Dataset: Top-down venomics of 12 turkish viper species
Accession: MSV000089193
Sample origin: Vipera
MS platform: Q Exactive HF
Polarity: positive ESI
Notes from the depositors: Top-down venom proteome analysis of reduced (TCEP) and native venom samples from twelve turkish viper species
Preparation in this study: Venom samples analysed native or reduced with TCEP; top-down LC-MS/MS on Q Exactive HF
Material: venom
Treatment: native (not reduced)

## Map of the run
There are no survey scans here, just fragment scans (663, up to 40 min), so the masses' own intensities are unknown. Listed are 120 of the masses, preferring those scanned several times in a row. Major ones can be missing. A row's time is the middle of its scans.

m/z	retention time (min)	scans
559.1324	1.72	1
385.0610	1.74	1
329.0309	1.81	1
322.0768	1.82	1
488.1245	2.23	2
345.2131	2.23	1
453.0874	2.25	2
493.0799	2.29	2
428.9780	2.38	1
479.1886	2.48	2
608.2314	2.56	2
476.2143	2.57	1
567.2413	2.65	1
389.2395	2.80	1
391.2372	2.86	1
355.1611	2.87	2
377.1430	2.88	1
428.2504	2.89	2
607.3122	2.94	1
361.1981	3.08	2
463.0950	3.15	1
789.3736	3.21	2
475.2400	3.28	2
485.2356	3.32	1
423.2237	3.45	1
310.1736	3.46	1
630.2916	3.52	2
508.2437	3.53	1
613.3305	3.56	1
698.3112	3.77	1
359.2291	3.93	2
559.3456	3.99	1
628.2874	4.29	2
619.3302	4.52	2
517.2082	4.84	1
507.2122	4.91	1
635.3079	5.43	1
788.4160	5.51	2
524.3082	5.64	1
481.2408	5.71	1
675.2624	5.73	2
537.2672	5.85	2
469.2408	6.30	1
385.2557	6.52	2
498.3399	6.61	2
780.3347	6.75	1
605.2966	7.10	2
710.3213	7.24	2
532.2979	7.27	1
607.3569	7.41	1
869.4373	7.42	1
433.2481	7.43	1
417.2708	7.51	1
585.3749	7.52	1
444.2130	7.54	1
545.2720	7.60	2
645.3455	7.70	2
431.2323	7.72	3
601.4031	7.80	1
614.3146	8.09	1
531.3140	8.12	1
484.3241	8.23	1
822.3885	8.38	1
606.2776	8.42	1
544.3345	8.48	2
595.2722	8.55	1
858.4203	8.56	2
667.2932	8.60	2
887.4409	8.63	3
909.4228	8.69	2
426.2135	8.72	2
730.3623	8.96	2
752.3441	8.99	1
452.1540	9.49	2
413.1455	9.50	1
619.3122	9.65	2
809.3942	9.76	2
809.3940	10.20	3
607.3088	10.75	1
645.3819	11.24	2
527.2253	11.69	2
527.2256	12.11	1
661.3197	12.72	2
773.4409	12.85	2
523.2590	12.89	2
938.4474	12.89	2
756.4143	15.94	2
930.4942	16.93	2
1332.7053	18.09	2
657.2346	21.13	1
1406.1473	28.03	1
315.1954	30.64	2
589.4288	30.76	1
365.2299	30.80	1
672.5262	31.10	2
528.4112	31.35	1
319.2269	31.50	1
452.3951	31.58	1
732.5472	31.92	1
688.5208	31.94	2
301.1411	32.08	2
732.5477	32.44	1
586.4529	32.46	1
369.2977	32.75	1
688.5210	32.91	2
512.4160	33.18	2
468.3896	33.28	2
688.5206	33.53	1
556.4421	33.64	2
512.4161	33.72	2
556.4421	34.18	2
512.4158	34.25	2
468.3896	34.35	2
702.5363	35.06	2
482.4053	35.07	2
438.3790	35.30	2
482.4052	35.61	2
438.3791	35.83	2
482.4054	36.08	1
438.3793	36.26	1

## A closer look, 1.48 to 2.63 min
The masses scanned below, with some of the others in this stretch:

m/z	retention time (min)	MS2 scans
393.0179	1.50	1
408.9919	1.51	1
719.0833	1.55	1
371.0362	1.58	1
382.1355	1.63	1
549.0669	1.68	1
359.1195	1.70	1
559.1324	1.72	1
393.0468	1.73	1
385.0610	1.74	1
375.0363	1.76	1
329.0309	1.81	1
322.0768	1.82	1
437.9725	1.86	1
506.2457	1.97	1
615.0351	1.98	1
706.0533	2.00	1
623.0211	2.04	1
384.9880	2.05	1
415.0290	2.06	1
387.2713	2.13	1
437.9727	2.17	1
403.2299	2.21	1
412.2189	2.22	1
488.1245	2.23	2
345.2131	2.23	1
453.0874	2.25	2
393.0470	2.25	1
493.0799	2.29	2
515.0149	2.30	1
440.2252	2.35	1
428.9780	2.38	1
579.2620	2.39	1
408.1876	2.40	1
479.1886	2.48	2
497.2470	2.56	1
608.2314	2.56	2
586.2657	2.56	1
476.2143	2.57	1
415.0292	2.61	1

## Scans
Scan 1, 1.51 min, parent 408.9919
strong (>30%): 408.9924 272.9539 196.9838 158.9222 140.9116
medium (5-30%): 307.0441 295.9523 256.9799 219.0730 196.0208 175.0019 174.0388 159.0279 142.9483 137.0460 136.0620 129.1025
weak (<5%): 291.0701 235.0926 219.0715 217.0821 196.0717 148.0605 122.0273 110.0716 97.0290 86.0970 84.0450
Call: Tentative composition C10H12KN4NaO8P+. This ion alone may not settle the call.

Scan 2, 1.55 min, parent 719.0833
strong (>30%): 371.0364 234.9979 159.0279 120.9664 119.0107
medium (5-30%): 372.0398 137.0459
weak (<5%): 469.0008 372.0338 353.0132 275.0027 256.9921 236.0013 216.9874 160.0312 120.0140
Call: Ion formula C20H26N8NaO16P2+; adduct and structure open. Confidence 0.98. Likely class: Purine nucleotides.
Peak formulas, by exact mass: 137.0459 = C5H5N4O+; 119.0107 = C5H4NaO2+

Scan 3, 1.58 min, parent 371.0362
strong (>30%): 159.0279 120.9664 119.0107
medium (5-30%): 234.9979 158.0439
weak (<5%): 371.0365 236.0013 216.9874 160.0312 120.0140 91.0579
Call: Level 2: Inosine-5'-monophosphate | C10H13N4O8P | [M+Na]+ | O=P(O)(O)OCC1OC(n2cnc3c(O)ncnc32)C(O)C1O.
Peak formulas, by exact mass: 371.0365 = precursor; 216.9874 = C5H7NaO6P+; 119.0107 = C5H4NaO2+

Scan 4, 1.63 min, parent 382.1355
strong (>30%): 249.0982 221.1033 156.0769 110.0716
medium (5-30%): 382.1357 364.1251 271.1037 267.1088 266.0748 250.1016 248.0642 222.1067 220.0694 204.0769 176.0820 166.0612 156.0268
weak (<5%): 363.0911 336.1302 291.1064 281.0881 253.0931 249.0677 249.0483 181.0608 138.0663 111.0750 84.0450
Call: Likely formula C15H19N5O7 ([M+H]+, ion C15H20N5O7+). Confidence 0.95.
Peak formulas, by exact mass: 382.1357 = precursor; 364.1251 = C15H18N5O6+ (loss of H2O); 271.1037 = C10H15N4O5+; 267.1088 = C11H15N4O4+; 266.0748 = C6H12N5O7+; 248.0642 = C6H10N5O6+; 204.0769 = C10H10N3O2+; 176.0820 = C9H10N3O+; 166.0612 = C7H8N3O2+; 156.0769 = C6H10N3O2+; 110.0716 = C5H8N3+
Candidates for C15H19N5O7 [M+H]+, with the chance of each: O=C(O)CC(NC(=O)C1CCC(=O)N1)C(=O)NC(Cc1cnc[nH]1)C(=O)O (in silico) (12%); other (88%)

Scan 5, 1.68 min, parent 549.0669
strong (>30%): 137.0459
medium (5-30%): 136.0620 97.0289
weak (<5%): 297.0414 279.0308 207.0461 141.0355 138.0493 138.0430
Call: Small ions: 137.0459 C5H5N4O+, 136.0620 C5H6N5+, 97.0289 C5H5O2+.

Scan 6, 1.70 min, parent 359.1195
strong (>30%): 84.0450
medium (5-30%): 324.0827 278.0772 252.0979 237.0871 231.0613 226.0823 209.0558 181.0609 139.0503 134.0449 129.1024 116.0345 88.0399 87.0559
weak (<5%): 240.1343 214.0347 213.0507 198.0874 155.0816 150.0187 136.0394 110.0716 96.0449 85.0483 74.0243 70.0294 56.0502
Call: Likely formula C13H18N4O8 ([M+H]+, ion C13H19N4O8+). Confidence 0.99.
Peak formulas, by exact mass: 324.0827 = C13H14N3O7+ (loss of H2O + NH3); 278.0772 = C12H12N3O5+; 252.0979 = C11H14N3O4+; 237.0871 = C11H13N2O4+; 231.0613 = C8H11N2O6+; 226.0823 = C9H12N3O4+; 209.0558 = C9H9N2O4+; 198.0874 = C8H12N3O3+; 181.0609 = C8H9N2O3+; 139.0503 = C6H7N2O2+; 134.0449 = C4H8NO4+; 129.1024 = C6H13N2O+; 116.0345 = C4H6NO3+; 88.0399 = C3H6NO2+; 87.0559 = C3H7N2O+; 84.0450 = C4H6NO+; 70.0294 = C3H4NO+
Candidates for C13H18N4O8 [M+H]+, with the chance of each: NC(=O)CC(NC(=O)C1CCC(=O)N1)C(=O)NC(CC(=O)O)C(=O)O (in silico) (21%); other (79%)

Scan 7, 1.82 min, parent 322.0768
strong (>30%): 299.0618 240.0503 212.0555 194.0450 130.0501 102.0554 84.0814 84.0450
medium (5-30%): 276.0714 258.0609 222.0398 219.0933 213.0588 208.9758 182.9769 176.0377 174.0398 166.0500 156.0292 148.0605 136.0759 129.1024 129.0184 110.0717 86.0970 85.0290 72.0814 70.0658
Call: Likely formula C11H15NO10 ([M+H]+, ion C11H16NO10+). Confidence 0.95. Likely class: Carboxylic acids and derivatives.
Peak formulas, by exact mass: 276.0714 = C10H14NO8+ (loss of CH2O2); 258.0609 = C10H12NO7+ (loss of CH2O2 + H2O); 240.0503 = C10H10NO6+; 222.0398 = C10H8NO5+; 212.0555 = C9H10NO5+; 194.0450 = C9H8NO4+; 174.0398 = C6H8NO5+; 166.0500 = C8H8NO3+; 156.0292 = C6H6NO4+; 148.0605 = C5H10NO4+; 136.0759 = C8H10NO+; 130.0501 = C5H8NO3+; 129.0184 = C5H5O4+; 102.0554 = C4H8NO2+; 86.0970 = C5H12N+; 85.0290 = C4H5O2+; 84.0814 = C5H10N+; 84.0450 = C4H6NO+; 72.0814 = C4H10N+; 70.0658 = C4H8N+

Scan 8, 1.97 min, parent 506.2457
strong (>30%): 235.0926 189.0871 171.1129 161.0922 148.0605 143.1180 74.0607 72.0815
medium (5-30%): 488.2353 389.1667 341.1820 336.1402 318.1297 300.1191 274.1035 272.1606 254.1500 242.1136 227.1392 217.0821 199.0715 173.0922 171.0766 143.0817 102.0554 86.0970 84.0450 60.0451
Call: Tentative composition C20H36N5O10+. Confidence 0.57.
Peak formulas, by exact mass: 488.2353 = C20H34N5O9+ (loss of H2O); 389.1667 = C15H25N4O8+; 336.1402 = C12H22N3O8+; 318.1297 = C12H20N3O7+; 300.1191 = C12H18N3O6+; 274.1035 = C10H16N3O6+; 272.1606 = C12H22N3O4+; 254.1500 = C12H20N3O3+; 242.1136 = C10H16N3O4+; 235.0926 = C8H15N2O6+; 227.1392 = C11H19N2O3+; 217.0821 = C8H13N2O5+; 199.0715 = C8H11N2O4+; 189.0871 = C7H13N2O4+; 173.0922 = C7H13N2O3+; 171.1129 = C8H15N2O2+; 171.0766 = C7H11N2O3+; 161.0922 = C6H13N2O3+; 148.0605 = C5H10NO4+; 143.1180 = C7H15N2O+; 143.0817 = C6H11N2O2+; 102.0554 = C4H8NO2+; 86.0970 = C5H12N+; 84.0450 = C4H6NO+; 74.0607 = C3H8NO+; 72.0815 = C4H10N+; 60.0451 = C2H6NO+

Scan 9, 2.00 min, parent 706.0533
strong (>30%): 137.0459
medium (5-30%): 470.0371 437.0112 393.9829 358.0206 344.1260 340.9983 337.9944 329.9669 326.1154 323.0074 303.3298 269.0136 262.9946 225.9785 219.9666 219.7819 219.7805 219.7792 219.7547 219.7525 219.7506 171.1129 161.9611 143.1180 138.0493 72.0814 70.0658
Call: Small ions: 143.1180 C7H15N2O+, 137.0459 C5H5N4O+, 72.0814 C4H10N+, 70.0658 C4H8N+.

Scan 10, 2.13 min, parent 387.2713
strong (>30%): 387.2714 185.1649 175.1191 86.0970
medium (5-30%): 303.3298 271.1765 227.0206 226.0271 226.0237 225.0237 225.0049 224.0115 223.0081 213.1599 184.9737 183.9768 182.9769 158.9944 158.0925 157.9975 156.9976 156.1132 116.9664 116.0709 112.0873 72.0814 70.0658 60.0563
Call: Likely formula C17H34N6O4 ([M+H]+, ion C17H35N6O4+). Confidence 0.78.
Peak formulas, by exact mass: 387.2714 = precursor; 271.1765 = C12H23N4O3+; 213.1599 = C11H21N2O2+; 185.1649 = C10H21N2O+; 175.1191 = C6H15N4O2+; 158.0925 = C6H12N3O2+; 156.1132 = C7H14N3O+; 116.0709 = C5H10NO2+; 112.0873 = C5H10N3+; 86.0970 = C5H12N+; 72.0814 = C4H10N+; 70.0658 = C4H8N+
Candidates for C17H34N6O4 [M+H]+, with the chance of each: VIR, CCC(C)C(NC(=O)C(N)C(C)C)C(=O)NC(CCCN=C(N)N)C(=O)O (29%); valylleucylarginine, CC(C)CC(NC(=O)C(N)C(C)C)C(=O)NC(CCCN=C(N)N)C(=O)O (23%); isoleucylvalylarginine, CCC(C)C(N)C(=O)NC(C(=O)NC(CCCN=C(N)N)C(=O)O)C(C)C (9%); leucylvalylarginine, CC(C)CC(N)C(=O)NC(C(=O)NC(CCCNC(=N)N)C(=O)O)C(C)C (4%); other (35%)

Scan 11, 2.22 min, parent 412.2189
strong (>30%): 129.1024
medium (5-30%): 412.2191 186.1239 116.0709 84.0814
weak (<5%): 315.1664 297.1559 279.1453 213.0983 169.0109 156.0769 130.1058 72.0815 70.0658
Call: Likely formula C18H29N5O6 ([M+H]+, ion C18H30N5O6+). Confidence 0.99.
Peak formulas, by exact mass: 412.2191 = precursor; 315.1664 = C13H23N4O5+ (loss of C5H7NO); 297.1559 = C13H21N4O4+; 186.1239 = C8H16N3O2+; 129.1024 = C6H13N2O+; 116.0709 = C5H10NO2+; 84.0814 = C5H10N+; 72.0815 = C4H10N+
Candidates for C18H29N5O6 [M+H]+, with the chance of each: NCCCCC(NC(=O)CNC(=O)C1CCC(=O)N1)C(=O)N1CCCC1C(=O)O (in silico) (14%); other (86%)

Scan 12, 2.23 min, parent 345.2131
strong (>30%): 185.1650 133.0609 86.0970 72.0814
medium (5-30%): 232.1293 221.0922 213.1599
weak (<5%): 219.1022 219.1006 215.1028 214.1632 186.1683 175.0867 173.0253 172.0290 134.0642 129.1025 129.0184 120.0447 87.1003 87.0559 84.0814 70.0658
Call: Likely formula C15H28N4O5 ([M+H]+, ion C15H29N4O5+). Confidence 0.98. Likely class: Polypeptides.
Peak formulas, by exact mass: 232.1293 = C9H18N3O4+; 215.1028 = C9H15N2O4+; 213.1599 = C11H21N2O2+; 185.1650 = C10H21N2O+; 133.0609 = C4H9N2O3+; 86.0970 = C5H12N+; 72.0814 = C4H10N+
Candidates for C15H28N4O5 [M+H]+, with the chance of each: Val-Leu-Asn, CC(C)CC(NC(=O)C(N)C(C)C)C(=O)NC(CC(N)=O)C(=O)O (21%); Val-Ile-Asn, CCC(C)C(NC(=O)C(N)C(C)C)C(=O)NC(CC(N)=O)C(=O)O (8%); other (71%)

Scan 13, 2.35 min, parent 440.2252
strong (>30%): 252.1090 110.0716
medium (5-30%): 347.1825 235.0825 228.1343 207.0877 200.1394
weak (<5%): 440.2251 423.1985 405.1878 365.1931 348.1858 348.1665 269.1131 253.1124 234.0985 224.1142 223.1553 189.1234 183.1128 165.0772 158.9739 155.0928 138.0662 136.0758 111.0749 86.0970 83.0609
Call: Likely formula C18H29N7O6 ([M+H]+, ion C18H30N7O6+). Confidence 1.00. Likely class: Polypeptides.
Peak formulas, by exact mass: 440.2251 = precursor; 347.1825 = C16H23N6O3+ (loss of C2H7NO3); 252.1090 = C10H14N5O3+; 235.0825 = C10H11N4O3+; 228.1343 = C10H18N3O3+; 200.1394 = C9H18N3O2+; 110.0716 = C5H8N3+
Candidates for C18H29N7O6 [M+H]+, with the chance of each: CC(C)CC(NC(=O)C(CC(N)=O)NC(=O)C(N)Cc1cnc[nH]1)C(=O)NCC(=O)O (in silico) (19%); CCC(C)C(NC(=O)C(CC(N)=O)NC(=O)C(N)Cc1cnc[nH]1)C(=O)NCC(=O)O (in silico) (4%); other (77%)

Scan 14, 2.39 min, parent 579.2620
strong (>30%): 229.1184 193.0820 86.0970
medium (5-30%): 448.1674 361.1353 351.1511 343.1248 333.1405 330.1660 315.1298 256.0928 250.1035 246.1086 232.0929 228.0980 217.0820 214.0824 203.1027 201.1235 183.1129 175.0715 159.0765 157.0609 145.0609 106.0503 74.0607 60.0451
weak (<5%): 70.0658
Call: Small ions: 159.0765 C6H11N2O3+, 157.0609 C6H9N2O3+, 145.0609 C5H9N2O3+, 106.0503 C3H8NO3+, 86.0970 C5H12N+, 74.0607 C3H8NO+, 60.0451 C2H6NO+. Candidate ion formulas, none certain: C22H39N6O12+ 0.19.

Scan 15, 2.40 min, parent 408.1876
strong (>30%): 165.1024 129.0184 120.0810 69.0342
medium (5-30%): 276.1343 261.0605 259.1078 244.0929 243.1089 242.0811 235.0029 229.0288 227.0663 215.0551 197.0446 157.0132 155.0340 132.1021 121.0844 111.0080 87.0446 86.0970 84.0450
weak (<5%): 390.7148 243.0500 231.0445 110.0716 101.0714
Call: Tentative composition C18H26N5O6+. Confidence 0.77.
Peak formulas, by exact mass: 276.1343 = C14H18N3O3+; 259.1078 = C14H15N2O3+; 244.0929 = C9H14N3O5+; 243.1089 = C9H15N4O4+; 242.0811 = C14H12NO3+; 227.0663 = C9H11N2O5+; 215.0551 = C9H11O6+; 197.0446 = C9H9O5+; 165.1024 = C9H13N2O+; 157.0132 = C6H5O5+; 155.0340 = C7H7O4+; 132.1021 = C6H14NO2+; 129.0184 = C5H5O4+; 120.0810 = C8H10N+; 111.0080 = C5H3O3+; 110.0716 = C5H8N3+; 101.0714 = C4H9N2O+; 87.0446 = C4H7O2+; 86.0970 = C5H12N+; 84.0450 = C4H6NO+; 69.0342 = C4H5O+
Candidates for C18H25N5O6 [M+H]+, with the chance of each: Phe-Gln-Asn, NC(=O)CCC(NC(=O)C(N)Cc1ccccc1)C(=O)NC(CC(N)=O)C(=O)O (6%); Phe-Asn-Gln, NC(=O)CCC(NC(=O)C(CC(N)=O)NC(=O)C(N)Cc1ccccc1)C(=O)O (6%); NC(=O)CCC(NC(=O)C(N)CC(=O)O)C(=O)NC(Cc1ccccc1)C(N)=O (in silico) (4%); other (84%)

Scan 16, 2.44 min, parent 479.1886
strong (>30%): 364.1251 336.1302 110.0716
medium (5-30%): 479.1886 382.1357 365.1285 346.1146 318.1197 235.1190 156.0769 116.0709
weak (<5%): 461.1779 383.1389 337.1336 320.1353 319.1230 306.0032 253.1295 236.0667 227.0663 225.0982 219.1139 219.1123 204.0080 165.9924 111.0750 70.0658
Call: Likely formula C20H26N6O8 ([M+H]+, ion C20H27N6O8+). Confidence 0.97. Likely class: Polypeptides.
Peak formulas, by exact mass: 479.1886 = precursor; 382.1357 = C15H20N5O7+ (loss of C5H7NO); 364.1251 = C15H18N5O6+; 346.1146 = C15H16N5O5+; 336.1302 = C14H18N5O5+; 156.0769 = C6H10N3O2+; 116.0709 = C5H10NO2+; 110.0716 = C5H8N3+
Candidates for C20H26N6O8 [M+H]+, with the chance of each: O=C(O)CC(NC(=O)C1CCC(=O)N1)C(=O)NC(Cc1cnc[nH]1)C(=O)N1CCCC1C(=O)O (in silico) (13%); other (87%)

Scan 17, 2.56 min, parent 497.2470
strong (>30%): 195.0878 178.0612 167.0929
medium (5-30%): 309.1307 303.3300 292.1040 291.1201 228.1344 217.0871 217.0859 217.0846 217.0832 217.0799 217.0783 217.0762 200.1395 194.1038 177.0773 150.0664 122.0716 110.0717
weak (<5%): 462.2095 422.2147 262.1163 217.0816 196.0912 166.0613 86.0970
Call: Likely formula C20H32N8O7 ([M+H]+, ion C20H33N8O7+). Confidence 0.98. Likely class: Polypeptides.
Peak formulas, by exact mass: 462.2095 = C20H28N7O6+ (loss of H2O + NH3); 422.2147 = C18H28N7O5+ (loss of C2H5NO2); 309.1307 = C12H17N6O4+; 228.1344 = C10H18N3O3+; 217.0871 = C13H13O3+; 217.0859 = C13H13O3+; 217.0846 = C9H9N6O+; 217.0762 = C15H9N2+; 200.1395 = C9H18N3O2+; 178.0612 = C8H8N3O2+; 166.0613 = C7H8N3O2+; 150.0664 = C7H8N3O+; 122.0716 = C6H8N3+; 110.0717 = C5H8N3+

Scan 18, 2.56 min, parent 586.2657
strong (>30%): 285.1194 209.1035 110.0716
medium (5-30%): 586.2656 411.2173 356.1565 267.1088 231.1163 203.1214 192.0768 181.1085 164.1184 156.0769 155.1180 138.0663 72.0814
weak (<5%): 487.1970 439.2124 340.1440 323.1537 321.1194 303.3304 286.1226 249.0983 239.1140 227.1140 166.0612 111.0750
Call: Small ions: 164.1184 C9H14N3+, 156.0769 C6H10N3O2+, 138.0663 C6H8N3O+, 110.0716 C5H8N3+, 72.0814 C4H10N+.

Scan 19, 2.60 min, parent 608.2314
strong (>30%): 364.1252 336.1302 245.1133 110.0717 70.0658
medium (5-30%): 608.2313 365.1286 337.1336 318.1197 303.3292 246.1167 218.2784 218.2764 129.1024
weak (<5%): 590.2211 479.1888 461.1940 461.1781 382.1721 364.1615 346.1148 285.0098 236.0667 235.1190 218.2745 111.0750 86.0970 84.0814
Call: Likely formula C25H33N7O11 ([M+H]+, ion C25H34N7O11+). Confidence 0.99.
Peak formulas, by exact mass: 608.2313 = precursor; 590.2211 = C25H32N7O10+ (loss of H2O); 245.1133 = C10H17N2O5+; 236.0667 = C10H10N3O4+; 129.1024 = C6H13N2O+; 110.0717 = C5H8N3+; 86.0970 = C5H12N+; 70.0658 = C4H8N+
Candidates for C25H33N7O11 [M+H]+, with the chance of each: O=C(O)CCC(NC(=O)C1CCCN1C(=O)C(Cc1cnc[nH]1)NC(=O)C(CC(=O)O)NC(=O)C1CCC(=O)N1)C(=O)O (in silico) (10%); other (90%)

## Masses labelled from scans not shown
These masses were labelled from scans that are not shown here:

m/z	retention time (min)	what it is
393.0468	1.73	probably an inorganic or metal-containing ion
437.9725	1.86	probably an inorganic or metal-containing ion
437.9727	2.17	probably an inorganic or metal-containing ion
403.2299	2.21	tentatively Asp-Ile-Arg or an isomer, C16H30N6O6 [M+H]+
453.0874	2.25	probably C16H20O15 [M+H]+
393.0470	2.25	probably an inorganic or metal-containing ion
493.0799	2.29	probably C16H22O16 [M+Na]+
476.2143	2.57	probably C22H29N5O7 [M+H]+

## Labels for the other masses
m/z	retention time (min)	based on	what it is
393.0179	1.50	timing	probably [M+2Na-H]+ of the molecule that gives 371.0362 (putatively Inosine-5'-monophosphate)
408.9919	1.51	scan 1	tentatively C10H12KN4NaO8P+
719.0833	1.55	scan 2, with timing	probably [2M+Na]+ of the molecule that gives 371.0362 (putatively Inosine-5'-monophosphate)
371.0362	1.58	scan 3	putatively Inosine-5'-monophosphate, C10H13N4O8P [M+Na]+
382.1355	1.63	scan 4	probably C15H19N5O7 [M+H]+
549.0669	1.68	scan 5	unlabelled
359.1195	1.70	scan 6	probably C13H18N4O8 [M+H]+
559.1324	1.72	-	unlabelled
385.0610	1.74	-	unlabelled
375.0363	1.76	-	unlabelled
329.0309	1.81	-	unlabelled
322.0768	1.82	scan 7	probably C11H15NO10 [M+H]+
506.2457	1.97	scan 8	tentatively C20H36N5O10+
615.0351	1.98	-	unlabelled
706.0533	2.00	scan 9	unlabelled
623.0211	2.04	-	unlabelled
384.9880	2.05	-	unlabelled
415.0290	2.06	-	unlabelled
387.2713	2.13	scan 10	probably C17H34N6O4 [M+H]+
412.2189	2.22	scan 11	probably C18H29N5O6 [M+H]+
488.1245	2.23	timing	probably [M+NH4]+ of the molecule that gives 493.0799 (C16H22O16)
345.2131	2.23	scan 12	probably C15H28N4O5 [M+H]+
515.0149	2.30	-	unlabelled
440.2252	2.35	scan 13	probably C18H29N7O6 [M+H]+
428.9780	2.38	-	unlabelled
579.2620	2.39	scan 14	unlabelled
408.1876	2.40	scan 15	tentatively C18H26N5O6+
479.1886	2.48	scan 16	probably C20H26N6O8 [M+H]+
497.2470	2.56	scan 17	probably C20H32N8O7 [M+H]+
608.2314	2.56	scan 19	probably C25H33N7O11 [M+H]+
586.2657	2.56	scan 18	unlabelled
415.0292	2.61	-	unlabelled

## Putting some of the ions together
- At 1.58 min, 3 masses probably come from one molecule, putatively Inosine-5'-monophosphate (C10H13N4O8P): 371.0362 [M+Na]+, 393.0179 [M+2Na-H]+ and 719.0833 [2M+Na]+.
- At 2.29 min, 2 masses probably come from one molecule, C16H22O16: 493.0799 [M+Na]+ and 488.1245 [M+NH4]+.